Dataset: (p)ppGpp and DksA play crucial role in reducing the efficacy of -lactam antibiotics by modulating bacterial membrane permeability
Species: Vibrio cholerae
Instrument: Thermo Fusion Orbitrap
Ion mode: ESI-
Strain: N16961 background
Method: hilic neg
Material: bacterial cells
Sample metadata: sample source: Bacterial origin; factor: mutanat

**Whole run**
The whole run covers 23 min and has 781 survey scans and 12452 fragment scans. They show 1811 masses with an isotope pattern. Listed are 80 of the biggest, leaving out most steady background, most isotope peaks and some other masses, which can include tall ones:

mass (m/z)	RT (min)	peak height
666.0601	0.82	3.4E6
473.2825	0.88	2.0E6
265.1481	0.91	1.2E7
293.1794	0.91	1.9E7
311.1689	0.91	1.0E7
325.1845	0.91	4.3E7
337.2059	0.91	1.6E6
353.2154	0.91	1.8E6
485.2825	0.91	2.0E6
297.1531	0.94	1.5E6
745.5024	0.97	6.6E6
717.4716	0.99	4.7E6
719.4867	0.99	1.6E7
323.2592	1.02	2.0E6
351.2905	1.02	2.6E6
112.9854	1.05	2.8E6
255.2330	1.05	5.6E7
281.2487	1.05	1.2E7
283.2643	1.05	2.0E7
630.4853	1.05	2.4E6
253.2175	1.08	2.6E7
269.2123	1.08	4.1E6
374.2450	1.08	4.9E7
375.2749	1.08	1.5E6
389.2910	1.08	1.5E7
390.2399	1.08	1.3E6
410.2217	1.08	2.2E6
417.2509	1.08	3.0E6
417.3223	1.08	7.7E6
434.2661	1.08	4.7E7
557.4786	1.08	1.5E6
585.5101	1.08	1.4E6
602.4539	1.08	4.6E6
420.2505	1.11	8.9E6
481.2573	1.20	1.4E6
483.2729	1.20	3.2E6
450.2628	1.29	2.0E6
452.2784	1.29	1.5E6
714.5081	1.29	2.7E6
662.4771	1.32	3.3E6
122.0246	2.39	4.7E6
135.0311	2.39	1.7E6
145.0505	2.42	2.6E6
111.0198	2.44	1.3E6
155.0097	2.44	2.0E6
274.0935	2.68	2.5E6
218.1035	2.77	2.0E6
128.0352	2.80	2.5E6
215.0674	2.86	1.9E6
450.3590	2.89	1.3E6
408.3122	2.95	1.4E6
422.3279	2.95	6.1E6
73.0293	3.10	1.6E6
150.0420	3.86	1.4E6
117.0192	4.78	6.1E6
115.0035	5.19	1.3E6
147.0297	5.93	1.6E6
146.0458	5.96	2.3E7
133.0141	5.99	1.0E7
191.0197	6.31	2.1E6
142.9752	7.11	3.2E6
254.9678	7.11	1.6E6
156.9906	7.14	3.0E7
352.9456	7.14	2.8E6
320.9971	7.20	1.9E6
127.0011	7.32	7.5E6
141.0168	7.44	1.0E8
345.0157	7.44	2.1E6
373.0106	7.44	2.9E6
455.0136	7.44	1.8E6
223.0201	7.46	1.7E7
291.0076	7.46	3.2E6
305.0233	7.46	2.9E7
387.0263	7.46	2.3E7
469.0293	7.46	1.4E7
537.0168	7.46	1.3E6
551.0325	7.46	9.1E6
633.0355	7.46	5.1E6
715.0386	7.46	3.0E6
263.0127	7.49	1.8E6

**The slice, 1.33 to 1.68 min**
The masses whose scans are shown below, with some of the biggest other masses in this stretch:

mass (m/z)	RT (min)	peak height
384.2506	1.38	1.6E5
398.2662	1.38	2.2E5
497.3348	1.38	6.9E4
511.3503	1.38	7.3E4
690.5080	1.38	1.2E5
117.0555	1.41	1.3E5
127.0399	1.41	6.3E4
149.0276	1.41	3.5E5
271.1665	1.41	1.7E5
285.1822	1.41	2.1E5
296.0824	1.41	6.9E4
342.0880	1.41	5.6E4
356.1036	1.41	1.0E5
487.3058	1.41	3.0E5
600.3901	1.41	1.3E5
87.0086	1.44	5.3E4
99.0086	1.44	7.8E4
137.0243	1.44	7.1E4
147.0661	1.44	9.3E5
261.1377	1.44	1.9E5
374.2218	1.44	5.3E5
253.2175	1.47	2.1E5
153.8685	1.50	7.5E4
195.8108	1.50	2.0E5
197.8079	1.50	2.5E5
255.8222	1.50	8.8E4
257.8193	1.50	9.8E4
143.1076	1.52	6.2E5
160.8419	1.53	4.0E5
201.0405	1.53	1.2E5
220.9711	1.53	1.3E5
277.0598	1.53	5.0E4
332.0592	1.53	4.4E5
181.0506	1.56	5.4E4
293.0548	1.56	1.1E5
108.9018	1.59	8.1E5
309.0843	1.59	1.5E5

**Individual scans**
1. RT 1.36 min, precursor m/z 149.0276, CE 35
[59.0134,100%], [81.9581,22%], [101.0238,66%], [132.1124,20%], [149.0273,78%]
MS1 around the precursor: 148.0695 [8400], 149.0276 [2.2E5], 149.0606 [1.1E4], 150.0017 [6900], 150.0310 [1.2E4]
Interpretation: Likely formula C5H10O3S ([M-H]-, ion C5H9O3S-). Confidence 0.74.
Fragment ions: m/z 149.0273 C5H9O3S- (precursor); m/z 101.0238 C4H5O3- (CH4S lost); m/z 59.0134 C2H3O2- (C3H6OS lost)

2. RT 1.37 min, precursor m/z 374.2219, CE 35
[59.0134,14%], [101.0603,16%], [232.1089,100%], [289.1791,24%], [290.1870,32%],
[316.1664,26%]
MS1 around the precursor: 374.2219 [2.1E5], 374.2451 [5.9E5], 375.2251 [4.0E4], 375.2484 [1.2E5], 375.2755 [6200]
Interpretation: No confident formula. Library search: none. The spectrum may be mixed.

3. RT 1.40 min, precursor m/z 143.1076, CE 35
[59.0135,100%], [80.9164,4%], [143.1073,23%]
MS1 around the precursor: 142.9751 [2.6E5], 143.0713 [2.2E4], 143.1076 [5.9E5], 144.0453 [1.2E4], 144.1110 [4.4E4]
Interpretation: Likely formula C8H16O2 ([M-H]-, ion C8H15O2-). Confidence 0.85.
Chance of each structure for C8H16O2 [M-H]-: octanoate, CCCCCCCC(=O)O (0.27); Hexyl acetate, CCCCCCOC(C)=O (0.06); none of these (0.67)
Fragment ions: m/z 143.1073 C8H15O2- (precursor); m/z 59.0135 C2H3O2- (C6H12 lost)

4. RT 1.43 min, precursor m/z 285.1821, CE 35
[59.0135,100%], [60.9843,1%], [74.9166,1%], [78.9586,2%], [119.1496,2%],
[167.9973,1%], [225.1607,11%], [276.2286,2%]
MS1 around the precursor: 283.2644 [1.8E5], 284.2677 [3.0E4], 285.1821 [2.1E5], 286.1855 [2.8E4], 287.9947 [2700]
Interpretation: Best ion formula, uncertain: C14H25N2O4-. Confidence 0.77.
Fragment ions: m/z 225.1607 C12H21N2O2- (C2H4O2 lost); m/z 59.0135 C2H3O2-

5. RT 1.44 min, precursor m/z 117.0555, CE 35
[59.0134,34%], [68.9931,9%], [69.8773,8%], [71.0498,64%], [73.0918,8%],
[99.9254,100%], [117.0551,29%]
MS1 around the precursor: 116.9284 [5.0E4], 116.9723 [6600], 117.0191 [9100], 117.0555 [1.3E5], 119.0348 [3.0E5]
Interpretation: Ion formula C5H9O3-; adduct and structure open.

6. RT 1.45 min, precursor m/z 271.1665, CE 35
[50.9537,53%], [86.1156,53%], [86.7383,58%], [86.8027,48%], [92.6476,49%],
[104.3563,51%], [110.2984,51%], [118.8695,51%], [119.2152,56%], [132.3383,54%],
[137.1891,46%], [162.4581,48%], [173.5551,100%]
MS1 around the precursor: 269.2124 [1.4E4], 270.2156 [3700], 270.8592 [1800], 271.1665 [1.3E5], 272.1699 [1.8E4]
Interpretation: Elutes with scan 4, and together they fit one molecule, C12H22N2O2, as [M+CH3COO]- there and [M+HCOO]- here. The ion is then C13H23N2O4-.

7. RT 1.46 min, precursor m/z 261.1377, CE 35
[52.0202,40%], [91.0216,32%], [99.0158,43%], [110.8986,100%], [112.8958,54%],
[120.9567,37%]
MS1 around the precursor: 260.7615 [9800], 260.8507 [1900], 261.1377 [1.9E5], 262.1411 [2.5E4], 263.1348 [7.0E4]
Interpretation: Elutes with scan 4, and together they fit one molecule, C12H22N2O2, as [M+CH3COO]- there and [M+Cl]- here. The ion is then C12H22ClN2O2-.

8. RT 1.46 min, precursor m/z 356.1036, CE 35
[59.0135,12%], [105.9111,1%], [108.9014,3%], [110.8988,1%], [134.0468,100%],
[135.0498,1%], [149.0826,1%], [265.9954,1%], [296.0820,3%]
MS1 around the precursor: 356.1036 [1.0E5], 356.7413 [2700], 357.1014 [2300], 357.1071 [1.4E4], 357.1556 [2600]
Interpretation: Likely 5'-methylthioadenosine, CSCC1OC(n2cnc3c(N)ncnc32)C(O)C1O (C11H15N5O3S, [M+CH3COO]-). Confidence 0.81.
Chance of each structure for C11H15N5O3S [M+CH3COO]-: 5'-methylthioadenosine, CSCC1OC(n2cnc3c(N)ncnc32)C(O)C1O (0.81); none of these (0.19)
Fragment ions: m/z 134.0468 C5H4N5- deprotonated adenine; m/z 59.0135 C2H3O2-

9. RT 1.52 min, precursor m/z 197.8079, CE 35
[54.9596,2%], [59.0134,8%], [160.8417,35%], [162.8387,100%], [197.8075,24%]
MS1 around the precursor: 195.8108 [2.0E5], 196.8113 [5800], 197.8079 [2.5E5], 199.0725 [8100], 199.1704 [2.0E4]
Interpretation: Reads as inorganic or metal-containing ion. Confidence 0.80.

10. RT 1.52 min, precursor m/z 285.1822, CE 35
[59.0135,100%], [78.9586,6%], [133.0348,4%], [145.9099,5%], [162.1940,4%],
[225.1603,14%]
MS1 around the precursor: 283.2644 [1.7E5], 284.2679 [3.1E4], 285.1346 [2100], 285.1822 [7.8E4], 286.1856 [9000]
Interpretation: Best ion formula, uncertain: C14H25N2O4-. Confidence 0.77.
Fragment ions: m/z 225.1603 C12H21N2O2- (C2H4O2 lost); m/z 59.0135 C2H3O2-

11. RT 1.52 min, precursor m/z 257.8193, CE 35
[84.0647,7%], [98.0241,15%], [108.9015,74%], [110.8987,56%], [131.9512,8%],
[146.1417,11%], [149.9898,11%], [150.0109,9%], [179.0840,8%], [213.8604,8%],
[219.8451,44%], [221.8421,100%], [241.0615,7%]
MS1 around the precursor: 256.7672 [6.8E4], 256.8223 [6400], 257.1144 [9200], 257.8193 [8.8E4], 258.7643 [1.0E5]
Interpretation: Reads as inorganic or metal-containing ion. Confidence 0.80.

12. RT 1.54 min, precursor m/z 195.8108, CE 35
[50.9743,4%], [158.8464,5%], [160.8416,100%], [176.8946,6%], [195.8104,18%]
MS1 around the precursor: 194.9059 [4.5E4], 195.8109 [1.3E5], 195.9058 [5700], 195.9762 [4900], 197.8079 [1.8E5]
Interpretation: Reads as inorganic or metal-containing ion. Confidence 0.65.

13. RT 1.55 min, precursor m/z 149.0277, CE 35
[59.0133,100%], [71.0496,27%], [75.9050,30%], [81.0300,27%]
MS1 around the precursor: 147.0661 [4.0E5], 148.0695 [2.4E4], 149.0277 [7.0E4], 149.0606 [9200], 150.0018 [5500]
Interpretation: Likely formula C5H10O3S ([M-H]-, ion C5H9O3S-). Confidence 0.80.
Fragment ions: m/z 71.0496 C4H7O- (CH2O2S lost); m/z 59.0133 C2H3O2- (C3H6OS lost)

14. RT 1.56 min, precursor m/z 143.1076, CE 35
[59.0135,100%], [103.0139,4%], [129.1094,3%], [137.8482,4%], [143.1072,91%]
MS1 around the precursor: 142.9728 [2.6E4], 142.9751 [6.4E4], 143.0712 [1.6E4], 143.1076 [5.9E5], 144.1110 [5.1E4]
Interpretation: Likely formula C8H16O2 ([M-H]-, ion C8H15O2-). Confidence 0.76.
Chance of each structure for C8H16O2 [M-H]-: Hexyl acetate, CCCCCCOC(C)=O (0.25); none of these (0.75)
Fragment ions: m/z 143.1072 C8H15O2- (precursor); m/z 59.0135 C2H3O2- (C6H12 lost)

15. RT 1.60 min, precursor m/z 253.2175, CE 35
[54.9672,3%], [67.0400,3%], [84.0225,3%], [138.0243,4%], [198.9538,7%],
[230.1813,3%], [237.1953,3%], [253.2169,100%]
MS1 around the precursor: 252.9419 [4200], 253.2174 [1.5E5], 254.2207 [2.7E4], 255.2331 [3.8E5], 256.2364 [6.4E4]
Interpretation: Best ion formula, uncertain: C16H29O2-. May be an in-source fragment.

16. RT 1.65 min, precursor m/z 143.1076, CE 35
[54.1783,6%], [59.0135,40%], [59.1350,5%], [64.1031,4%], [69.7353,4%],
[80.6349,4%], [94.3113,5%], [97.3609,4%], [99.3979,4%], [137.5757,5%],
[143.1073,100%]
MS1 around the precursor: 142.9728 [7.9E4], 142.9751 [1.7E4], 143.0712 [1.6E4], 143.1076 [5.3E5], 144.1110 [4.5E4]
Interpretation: Ion formula C8H15O2-; adduct and structure open. This scan alone may not settle the call.

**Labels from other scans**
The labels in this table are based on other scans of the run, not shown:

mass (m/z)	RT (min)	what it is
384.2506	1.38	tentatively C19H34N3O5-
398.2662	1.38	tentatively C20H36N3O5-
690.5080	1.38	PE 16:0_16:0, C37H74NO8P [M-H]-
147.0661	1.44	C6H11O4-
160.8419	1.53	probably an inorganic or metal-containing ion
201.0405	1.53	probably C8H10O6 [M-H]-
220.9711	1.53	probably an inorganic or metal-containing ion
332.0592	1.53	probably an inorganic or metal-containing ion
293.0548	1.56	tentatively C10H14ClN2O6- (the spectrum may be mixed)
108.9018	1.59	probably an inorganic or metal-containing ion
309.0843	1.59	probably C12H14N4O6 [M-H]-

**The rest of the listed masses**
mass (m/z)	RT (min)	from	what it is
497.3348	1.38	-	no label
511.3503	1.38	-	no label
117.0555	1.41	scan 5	probably C5H9O3-
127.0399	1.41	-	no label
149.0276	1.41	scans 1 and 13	probably C5H10O3S [M-H]-
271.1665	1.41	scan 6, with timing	probably [M+HCOO]- of the molecule that gives 285.1822 (tentatively C12H22N2O2)
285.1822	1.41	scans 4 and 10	tentatively C14H25N2O4-, which with 271.1665 and 261.1377 fits [M+CH3COO]- of C12H22N2O2
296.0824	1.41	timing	probably [M-H]- of the molecule that gives 356.1036 (likely 5'-methylthioadenosine)
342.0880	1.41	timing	probably [M+HCOO]- of the molecule that gives 356.1036 (likely 5'-methylthioadenosine)
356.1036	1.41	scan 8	likely 5'-methylthioadenosine, C11H15N5O3S [M+CH3COO]-
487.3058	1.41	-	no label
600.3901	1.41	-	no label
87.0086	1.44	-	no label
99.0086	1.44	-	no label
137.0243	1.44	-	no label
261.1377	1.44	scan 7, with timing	probably [M+Cl]- of the molecule that gives 285.1822 (tentatively C12H22N2O2)
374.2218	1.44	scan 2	no label
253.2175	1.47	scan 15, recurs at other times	tentatively C16H29O2- (perhaps background, or a peak's tail)
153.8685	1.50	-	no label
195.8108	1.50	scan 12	probably an inorganic or metal-containing ion
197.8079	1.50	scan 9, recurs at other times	probably an inorganic or metal-containing ion (perhaps background, or a peak's tail)
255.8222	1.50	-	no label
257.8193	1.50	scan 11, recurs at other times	probably an inorganic or metal-containing ion (perhaps background, or a peak's tail)
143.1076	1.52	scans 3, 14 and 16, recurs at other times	probably C8H16O2 [M-H]- (perhaps background, or a peak's tail)
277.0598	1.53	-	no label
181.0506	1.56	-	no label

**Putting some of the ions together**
- At 1.41 min, 3 masses probably come from one molecule, likely 5'-methylthioadenosine (C11H15N5O3S): 356.1036 [M+CH3COO]-, 296.0824 [M-H]- and 342.0880 [M+HCOO]-.
- At 1.41 min, 3 masses probably come from one molecule, C12H22N2O2: 285.1822 [M+CH3COO]-, 271.1665 [M+HCOO]- and 261.1377 [M+Cl]-.